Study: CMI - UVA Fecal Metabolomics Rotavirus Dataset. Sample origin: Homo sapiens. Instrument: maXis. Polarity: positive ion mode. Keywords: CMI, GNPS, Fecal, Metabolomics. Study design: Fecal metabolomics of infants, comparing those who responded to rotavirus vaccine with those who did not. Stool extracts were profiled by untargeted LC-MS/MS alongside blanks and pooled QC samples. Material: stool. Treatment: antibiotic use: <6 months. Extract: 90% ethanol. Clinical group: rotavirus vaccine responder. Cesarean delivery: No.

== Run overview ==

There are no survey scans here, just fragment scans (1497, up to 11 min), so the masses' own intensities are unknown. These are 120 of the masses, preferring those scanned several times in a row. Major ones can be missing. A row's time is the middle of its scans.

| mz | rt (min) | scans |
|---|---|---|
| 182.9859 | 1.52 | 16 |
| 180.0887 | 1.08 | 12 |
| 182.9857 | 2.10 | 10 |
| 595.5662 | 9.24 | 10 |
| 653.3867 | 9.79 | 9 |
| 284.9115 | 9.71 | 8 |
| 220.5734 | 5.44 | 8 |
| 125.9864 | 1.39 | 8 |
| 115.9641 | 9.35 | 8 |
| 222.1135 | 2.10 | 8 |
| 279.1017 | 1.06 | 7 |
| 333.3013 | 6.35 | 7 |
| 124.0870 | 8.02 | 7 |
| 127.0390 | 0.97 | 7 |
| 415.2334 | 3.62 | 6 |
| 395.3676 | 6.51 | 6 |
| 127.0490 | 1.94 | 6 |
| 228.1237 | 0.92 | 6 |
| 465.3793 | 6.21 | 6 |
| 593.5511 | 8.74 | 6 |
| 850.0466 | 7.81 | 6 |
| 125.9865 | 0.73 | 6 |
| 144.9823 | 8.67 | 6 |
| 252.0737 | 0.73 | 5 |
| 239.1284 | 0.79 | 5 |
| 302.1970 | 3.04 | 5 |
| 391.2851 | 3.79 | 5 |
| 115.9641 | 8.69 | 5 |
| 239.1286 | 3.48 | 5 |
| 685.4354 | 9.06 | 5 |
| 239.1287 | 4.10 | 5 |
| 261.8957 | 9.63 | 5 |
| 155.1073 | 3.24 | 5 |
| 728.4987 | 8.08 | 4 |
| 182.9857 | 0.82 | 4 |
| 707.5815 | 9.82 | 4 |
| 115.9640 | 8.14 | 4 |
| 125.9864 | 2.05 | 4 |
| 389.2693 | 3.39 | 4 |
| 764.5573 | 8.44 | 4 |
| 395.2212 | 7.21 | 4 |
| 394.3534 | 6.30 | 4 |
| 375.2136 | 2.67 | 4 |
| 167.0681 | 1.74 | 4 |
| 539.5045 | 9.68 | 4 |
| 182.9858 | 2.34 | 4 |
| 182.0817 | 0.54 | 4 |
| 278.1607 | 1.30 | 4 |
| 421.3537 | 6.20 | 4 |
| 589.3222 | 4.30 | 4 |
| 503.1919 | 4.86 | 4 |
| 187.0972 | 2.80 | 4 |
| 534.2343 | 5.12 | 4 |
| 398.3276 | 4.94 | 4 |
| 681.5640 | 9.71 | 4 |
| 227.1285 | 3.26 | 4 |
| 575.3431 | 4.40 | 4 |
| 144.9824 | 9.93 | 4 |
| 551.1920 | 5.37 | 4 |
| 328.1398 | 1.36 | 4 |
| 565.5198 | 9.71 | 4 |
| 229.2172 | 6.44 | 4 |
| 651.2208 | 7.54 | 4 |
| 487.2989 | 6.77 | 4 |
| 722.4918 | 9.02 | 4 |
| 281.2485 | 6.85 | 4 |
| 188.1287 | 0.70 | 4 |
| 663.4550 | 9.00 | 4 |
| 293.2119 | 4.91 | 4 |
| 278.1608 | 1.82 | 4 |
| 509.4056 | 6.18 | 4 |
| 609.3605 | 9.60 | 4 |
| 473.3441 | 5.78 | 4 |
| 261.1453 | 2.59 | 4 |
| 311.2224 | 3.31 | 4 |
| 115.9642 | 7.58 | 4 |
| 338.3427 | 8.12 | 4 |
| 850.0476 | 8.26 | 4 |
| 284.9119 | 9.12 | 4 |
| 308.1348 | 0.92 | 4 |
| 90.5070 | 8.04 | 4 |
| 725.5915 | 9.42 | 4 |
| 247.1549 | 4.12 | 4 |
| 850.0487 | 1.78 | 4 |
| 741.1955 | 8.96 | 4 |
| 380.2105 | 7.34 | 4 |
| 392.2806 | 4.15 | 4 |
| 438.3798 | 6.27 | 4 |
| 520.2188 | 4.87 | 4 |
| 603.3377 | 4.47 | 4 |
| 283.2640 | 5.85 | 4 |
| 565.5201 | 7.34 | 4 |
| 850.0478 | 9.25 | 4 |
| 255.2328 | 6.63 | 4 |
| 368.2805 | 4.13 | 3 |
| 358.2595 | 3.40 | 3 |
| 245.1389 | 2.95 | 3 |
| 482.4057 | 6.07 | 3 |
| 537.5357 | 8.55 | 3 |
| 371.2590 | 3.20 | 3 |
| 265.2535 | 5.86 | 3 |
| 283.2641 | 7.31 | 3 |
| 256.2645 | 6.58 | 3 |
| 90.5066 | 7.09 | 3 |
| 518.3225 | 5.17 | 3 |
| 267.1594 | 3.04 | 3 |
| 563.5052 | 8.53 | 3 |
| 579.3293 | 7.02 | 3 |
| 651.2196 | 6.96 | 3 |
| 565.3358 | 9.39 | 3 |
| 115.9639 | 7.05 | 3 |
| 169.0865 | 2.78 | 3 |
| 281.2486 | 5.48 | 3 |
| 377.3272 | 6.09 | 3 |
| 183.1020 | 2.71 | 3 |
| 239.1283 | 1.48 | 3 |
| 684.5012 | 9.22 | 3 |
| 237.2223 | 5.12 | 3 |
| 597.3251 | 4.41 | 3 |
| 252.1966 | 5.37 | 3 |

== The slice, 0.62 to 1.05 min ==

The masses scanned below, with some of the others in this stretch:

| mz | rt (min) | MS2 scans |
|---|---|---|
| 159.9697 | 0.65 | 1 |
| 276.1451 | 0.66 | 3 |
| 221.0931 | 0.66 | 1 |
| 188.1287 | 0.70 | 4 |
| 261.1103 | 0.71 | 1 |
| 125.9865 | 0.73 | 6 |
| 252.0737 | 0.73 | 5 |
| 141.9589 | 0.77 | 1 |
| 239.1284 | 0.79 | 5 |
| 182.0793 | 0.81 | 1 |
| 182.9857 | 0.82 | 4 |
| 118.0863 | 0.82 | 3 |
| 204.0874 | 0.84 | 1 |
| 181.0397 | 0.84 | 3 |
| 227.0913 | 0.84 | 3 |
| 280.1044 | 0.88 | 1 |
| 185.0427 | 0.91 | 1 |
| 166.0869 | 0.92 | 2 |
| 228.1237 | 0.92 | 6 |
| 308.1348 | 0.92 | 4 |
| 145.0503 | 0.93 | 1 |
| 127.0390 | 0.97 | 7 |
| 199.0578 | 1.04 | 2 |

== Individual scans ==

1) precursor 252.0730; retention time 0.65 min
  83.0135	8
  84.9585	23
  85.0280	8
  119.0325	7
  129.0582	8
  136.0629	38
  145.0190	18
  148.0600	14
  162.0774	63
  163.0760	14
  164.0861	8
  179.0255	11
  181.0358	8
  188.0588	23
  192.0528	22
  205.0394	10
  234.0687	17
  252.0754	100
By mass alone: 162.0774 C7H8N5+, 85.0280 C4H5O2+.

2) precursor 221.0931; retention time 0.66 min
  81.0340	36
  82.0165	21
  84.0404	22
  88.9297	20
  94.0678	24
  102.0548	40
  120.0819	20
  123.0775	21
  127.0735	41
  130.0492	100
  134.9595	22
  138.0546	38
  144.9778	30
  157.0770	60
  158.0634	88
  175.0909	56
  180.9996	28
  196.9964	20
Ion formula probably C11H13N2O3+. Much of the strong signal is not assigned to this ion.

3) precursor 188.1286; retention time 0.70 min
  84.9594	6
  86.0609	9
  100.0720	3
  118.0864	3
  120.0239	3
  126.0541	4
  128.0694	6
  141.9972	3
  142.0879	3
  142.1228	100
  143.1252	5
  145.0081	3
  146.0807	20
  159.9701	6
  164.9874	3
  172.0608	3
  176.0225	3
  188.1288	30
Ion C9H18NO3+, likely [M+H]+ of C9H17NO3; structure open. This scan alone may not settle the call. Estimated probability 0.91.
Fragment ions: 86.0609 C4H8NO+; 126.0541 C6H8NO2+; 142.1228 C8H16NO+ (loss of CH2O2); 146.0807 C6H12NO3+ (loss of C3H6); 188.1288 C9H18NO3+ (precursor)
Candidates for C9H17NO3 [M+H]+, with the chance of each: 0.07 1-butyl-4-hydroxypyrrolidine-2-carboxylic acid, CCCCN1CC(O)CC1C(=O)O; 0.07 4-methyl-2-(2-oxopropylamino)pentanoic acid, CC(=O)CNC(CC(C)C)C(=O)O; 0.05 4-hydroxy-1-(2-methylpropyl)pyrrolidine-2-carboxylic acid, CC(C)CN1CC(O)CC1C(=O)O; 0.81 not listed

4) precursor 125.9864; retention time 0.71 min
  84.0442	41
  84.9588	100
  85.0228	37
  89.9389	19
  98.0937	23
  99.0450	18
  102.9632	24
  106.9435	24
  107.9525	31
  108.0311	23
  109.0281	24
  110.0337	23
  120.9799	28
Likely inorganic or metal-containing ion. This scan alone may not settle the call. Estimated probability 0.78.

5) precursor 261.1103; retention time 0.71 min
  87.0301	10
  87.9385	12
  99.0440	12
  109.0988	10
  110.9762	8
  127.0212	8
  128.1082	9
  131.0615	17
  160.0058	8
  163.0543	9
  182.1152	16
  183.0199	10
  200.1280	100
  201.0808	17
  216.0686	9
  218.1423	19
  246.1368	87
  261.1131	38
Ion formula probably C13H18NaO4+. This ion alone may not settle the call. Much of the strong signal is not assigned to this ion.

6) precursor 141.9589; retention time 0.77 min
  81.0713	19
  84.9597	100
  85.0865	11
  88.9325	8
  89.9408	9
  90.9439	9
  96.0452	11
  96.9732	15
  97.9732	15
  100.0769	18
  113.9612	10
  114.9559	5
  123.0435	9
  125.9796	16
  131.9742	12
Likely inorganic or metal-containing ion. Estimated probability 0.65.

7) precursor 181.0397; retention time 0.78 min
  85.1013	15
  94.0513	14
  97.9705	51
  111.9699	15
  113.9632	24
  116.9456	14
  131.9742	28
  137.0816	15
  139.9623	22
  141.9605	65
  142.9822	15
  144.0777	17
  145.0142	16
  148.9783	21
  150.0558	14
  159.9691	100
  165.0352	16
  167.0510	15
Likely inorganic or metal-containing ion. Estimated probability 0.65.

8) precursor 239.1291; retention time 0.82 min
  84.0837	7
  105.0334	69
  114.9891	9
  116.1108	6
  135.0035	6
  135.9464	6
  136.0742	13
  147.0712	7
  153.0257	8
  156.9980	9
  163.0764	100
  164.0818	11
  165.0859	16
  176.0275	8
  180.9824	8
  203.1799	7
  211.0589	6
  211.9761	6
Ion formula C13H19O4+; adduct and structure open. This scan alone may not settle the call. Estimated probability 0.95.
Fragment ions: 105.0334 C7H5O+; 163.0764 C10H11O2+ (loss of C3H8O2)

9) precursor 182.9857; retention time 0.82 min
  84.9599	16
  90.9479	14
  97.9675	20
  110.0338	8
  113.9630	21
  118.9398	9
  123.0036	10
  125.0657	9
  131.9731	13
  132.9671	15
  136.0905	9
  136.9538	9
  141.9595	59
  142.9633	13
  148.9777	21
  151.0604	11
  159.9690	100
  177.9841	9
Likely inorganic or metal-containing ion. This scan alone may not settle the call. Estimated probability 0.78.

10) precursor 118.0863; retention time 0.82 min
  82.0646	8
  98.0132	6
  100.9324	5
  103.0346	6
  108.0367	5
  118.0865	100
Ion formula C5H12NO2+; adduct and structure open. This scan alone may not settle the call.

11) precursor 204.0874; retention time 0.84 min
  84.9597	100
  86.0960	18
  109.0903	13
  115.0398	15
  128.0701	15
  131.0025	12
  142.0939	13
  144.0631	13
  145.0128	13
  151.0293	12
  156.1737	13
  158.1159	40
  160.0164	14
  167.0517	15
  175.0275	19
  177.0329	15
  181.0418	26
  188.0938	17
Ion formula C8H14NO5+; adduct and structure open. This scan alone may not settle the call. Much of the strong signal is not assigned to this ion.

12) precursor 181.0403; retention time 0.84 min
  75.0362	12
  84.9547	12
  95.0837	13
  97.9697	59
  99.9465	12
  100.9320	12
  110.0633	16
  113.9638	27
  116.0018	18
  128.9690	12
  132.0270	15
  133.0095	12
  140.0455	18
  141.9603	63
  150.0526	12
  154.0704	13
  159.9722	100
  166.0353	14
No confident match or formula.

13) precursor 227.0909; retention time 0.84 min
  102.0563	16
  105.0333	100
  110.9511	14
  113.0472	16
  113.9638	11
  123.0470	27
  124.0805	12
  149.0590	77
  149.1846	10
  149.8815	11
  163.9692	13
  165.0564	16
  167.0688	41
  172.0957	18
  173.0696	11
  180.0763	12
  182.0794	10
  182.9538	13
Losses from the precursor: C2H4O2 to 167.0688.

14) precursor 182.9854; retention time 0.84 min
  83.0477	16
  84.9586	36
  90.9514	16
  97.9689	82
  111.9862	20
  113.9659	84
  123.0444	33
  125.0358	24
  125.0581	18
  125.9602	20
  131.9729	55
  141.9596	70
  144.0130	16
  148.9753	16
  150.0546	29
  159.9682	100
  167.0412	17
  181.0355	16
Likely inorganic or metal-containing ion. This scan alone may not settle the call. Estimated probability 0.78.

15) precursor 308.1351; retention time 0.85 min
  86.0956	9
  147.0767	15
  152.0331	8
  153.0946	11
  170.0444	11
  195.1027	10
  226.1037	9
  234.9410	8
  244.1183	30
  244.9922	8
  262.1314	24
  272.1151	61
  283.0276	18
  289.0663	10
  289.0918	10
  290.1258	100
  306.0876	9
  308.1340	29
Ion formula probably C12H22NO8+.

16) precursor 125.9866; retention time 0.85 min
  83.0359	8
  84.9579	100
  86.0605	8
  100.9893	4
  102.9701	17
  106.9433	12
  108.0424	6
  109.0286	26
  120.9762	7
Reads as calcium adduct ion (CaC3H4NO2+). Estimated probability 0.65.

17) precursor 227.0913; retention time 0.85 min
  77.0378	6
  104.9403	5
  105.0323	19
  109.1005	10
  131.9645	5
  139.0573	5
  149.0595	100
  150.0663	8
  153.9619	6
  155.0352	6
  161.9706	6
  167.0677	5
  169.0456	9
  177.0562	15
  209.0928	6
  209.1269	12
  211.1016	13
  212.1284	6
Ion C11H15O5+, likely [M+H]+ of C11H14O5; structure open. This scan alone may not settle the call. Estimated probability 0.74.
Fragment ions: 77.0378 C6H5+; 109.1005 C8H13+; 149.0595 C9H9O2+ (loss of C2H6O3)
Candidates for C11H14O5 [M+H]+, with the chance of each: 0.32 Genipin, COC(=O)C1=COC(O)C2C(CO)=CCC12; 0.68 not listed

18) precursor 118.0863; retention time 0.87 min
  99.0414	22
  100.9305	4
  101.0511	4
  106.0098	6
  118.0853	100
Ion formula probably C5H12NO2+.

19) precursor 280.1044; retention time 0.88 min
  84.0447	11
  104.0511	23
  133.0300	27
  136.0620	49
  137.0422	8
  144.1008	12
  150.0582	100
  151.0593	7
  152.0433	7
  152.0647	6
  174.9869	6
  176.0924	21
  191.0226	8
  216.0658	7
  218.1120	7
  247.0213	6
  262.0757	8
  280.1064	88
By mass alone: 136.0620 C5H6N5+, 84.0447 C4H6NO+. Possible markers: 136.0620 (protonated adenine).

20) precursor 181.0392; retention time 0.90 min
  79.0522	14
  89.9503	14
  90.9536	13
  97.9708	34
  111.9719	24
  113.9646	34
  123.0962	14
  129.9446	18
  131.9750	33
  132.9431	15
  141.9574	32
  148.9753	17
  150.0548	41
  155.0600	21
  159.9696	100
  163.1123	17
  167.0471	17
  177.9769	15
Likely inorganic or metal-containing ion. This scan alone may not settle the call. Estimated probability 0.78.

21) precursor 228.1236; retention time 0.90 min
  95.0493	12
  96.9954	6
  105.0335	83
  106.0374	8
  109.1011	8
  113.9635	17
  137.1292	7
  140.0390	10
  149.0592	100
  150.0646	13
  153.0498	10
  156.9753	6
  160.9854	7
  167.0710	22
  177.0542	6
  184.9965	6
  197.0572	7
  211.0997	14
Ion C11H18NO4+, likely [M+NH4]+ of C11H14O4; structure open. Estimated probability 0.75.
Fragment ions: 95.0493 C6H7O+; 105.0335 C7H5O+; 109.1011 C8H13+; 149.0592 C9H9O2+; 167.0710 C9H11O3+ (loss of C2H7NO)
Candidates for C11H14O4 [M+NH4]+, with the chance of each: 0.38 2-(2-Hydroxyethoxy)ethyl benzoate, O=C(OCCOCCO)c1ccccc1; 0.06 2-(methoxymethoxy)ethyl benzoate, COCOCCOC(=O)c1ccccc1; 0.04 2-(1-hydroxyethoxy)ethyl benzoate, CC(O)OCCOC(=O)c1ccccc1; 0.52 not listed

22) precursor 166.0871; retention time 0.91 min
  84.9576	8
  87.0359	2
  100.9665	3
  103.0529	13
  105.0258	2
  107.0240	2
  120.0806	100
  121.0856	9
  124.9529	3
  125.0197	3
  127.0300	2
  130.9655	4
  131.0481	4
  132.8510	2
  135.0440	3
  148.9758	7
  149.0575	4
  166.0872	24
Ion C9H12NO2+, likely [M+H]+ of C9H11NO2; structure open. This scan alone may not settle the call. Estimated probability 0.84.
Fragment ions: 120.0806 C8H10N+ (loss of CH2O2); 166.0872 C9H12NO2+ (precursor)
Candidates, with the chance of each: 0.18 Phenylalanine, NC(Cc1ccccc1)C(=O)O as [M+H]+; 0.12 Cinnamic acid, O=C(O)C=Cc1ccccc1 as [M+NH4]+; 0.70 not listed

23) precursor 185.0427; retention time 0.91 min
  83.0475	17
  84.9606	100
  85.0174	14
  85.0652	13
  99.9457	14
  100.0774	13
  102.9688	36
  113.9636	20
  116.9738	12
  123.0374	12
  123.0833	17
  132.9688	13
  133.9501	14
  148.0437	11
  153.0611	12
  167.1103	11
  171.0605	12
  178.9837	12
Ion formula probably C6H10NaO5+. May be an in-source fragment. Much of the strong signal is not assigned to this ion.

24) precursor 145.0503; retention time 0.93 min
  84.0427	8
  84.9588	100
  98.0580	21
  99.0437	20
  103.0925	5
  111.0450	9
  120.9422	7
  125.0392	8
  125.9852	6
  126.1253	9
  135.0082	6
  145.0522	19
Ion formula C6H9O4+; adduct and structure open. This scan alone may not settle the call. Much of the strong signal is not assigned to this ion.

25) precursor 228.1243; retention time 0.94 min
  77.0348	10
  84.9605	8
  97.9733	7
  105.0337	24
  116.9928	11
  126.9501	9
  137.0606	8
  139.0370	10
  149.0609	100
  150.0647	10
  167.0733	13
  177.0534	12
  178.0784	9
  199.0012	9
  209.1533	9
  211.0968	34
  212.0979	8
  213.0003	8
Ion formula C11H18NO4+; adduct and structure open. This scan alone may not settle the call.

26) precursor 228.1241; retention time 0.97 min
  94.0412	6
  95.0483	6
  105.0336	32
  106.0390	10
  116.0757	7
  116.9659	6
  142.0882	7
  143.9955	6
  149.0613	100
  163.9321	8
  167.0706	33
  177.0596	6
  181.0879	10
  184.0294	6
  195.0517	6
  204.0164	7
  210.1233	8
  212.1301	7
Ion formula C11H18NO4+; adduct and structure open. This scan alone may not settle the call. Much of the strong signal is not assigned to this ion.

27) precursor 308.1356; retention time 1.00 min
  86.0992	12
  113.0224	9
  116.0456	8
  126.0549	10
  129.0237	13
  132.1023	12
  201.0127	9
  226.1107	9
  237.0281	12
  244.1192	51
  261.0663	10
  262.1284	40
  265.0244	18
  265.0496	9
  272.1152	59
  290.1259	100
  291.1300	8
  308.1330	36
Losses from the precursor: CH2O2 to 262.1284, CH2O2 + H2O to 244.1192, C6H8O6 to 132.1023. By mass alone: 132.1023 C6H14NO2+, 126.0549 C6H8NO2+.

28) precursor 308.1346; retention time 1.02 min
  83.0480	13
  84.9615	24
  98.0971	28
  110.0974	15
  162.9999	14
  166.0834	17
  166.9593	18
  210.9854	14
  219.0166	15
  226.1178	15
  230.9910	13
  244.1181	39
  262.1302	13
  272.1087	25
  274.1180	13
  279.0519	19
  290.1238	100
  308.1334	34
Losses from the precursor: H2O to 290.1238, CH2O2 + H2O to 244.1181. Candidate ion formulas, none certain: C12H22NO8+ 0.54. If right, neutral C12H21NO8, [M+H]+. If C12H22NO8+: fragment formulas: 290.1238 C12H20NO7+, 244.1181 C11H18NO5+, 110.0974 C7H12N+, 98.0971 C6H12N+.

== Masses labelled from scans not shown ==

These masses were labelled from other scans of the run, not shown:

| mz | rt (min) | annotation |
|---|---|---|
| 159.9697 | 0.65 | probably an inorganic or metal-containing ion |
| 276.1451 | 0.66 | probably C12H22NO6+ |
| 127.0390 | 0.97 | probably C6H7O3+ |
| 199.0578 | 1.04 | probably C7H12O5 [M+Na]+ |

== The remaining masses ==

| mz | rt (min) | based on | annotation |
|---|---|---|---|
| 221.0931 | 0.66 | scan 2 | tentatively C11H13N2O3+ (the spectrum may be mixed) |
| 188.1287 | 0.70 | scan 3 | probably C9H17NO3 [M+H]+ |
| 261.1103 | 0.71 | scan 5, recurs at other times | tentatively C13H18NaO4+ (the spectrum may be mixed) (perhaps background, or a peak's tail) |
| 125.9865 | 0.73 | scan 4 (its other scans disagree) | probably an inorganic or metal-containing ion |
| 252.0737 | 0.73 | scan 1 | unknown |
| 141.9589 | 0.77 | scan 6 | probably an inorganic or metal-containing ion |
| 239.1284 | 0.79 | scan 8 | probably C13H19O4+ |
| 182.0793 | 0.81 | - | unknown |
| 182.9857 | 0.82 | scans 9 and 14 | probably an inorganic or metal-containing ion |
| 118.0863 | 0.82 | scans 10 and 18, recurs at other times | probably C5H12NO2+ (perhaps background, or a peak's tail) |
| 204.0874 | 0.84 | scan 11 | probably C8H14NO5+ (the spectrum may be mixed) |
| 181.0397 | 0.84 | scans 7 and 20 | probably an inorganic or metal-containing ion |
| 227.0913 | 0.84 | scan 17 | probably C11H14O5 [M+H]+ |
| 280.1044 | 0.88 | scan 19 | unknown |
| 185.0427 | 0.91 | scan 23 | tentatively C6H10NaO5+ (the spectrum may be mixed) |
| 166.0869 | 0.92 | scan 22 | probably C9H11NO2 [M+H]+ |
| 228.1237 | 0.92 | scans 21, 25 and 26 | probably C11H14O4 [M+NH4]+ |
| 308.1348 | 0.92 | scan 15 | tentatively C12H22NO8+ |
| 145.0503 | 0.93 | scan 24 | probably C6H9O4+ (the spectrum may be mixed) |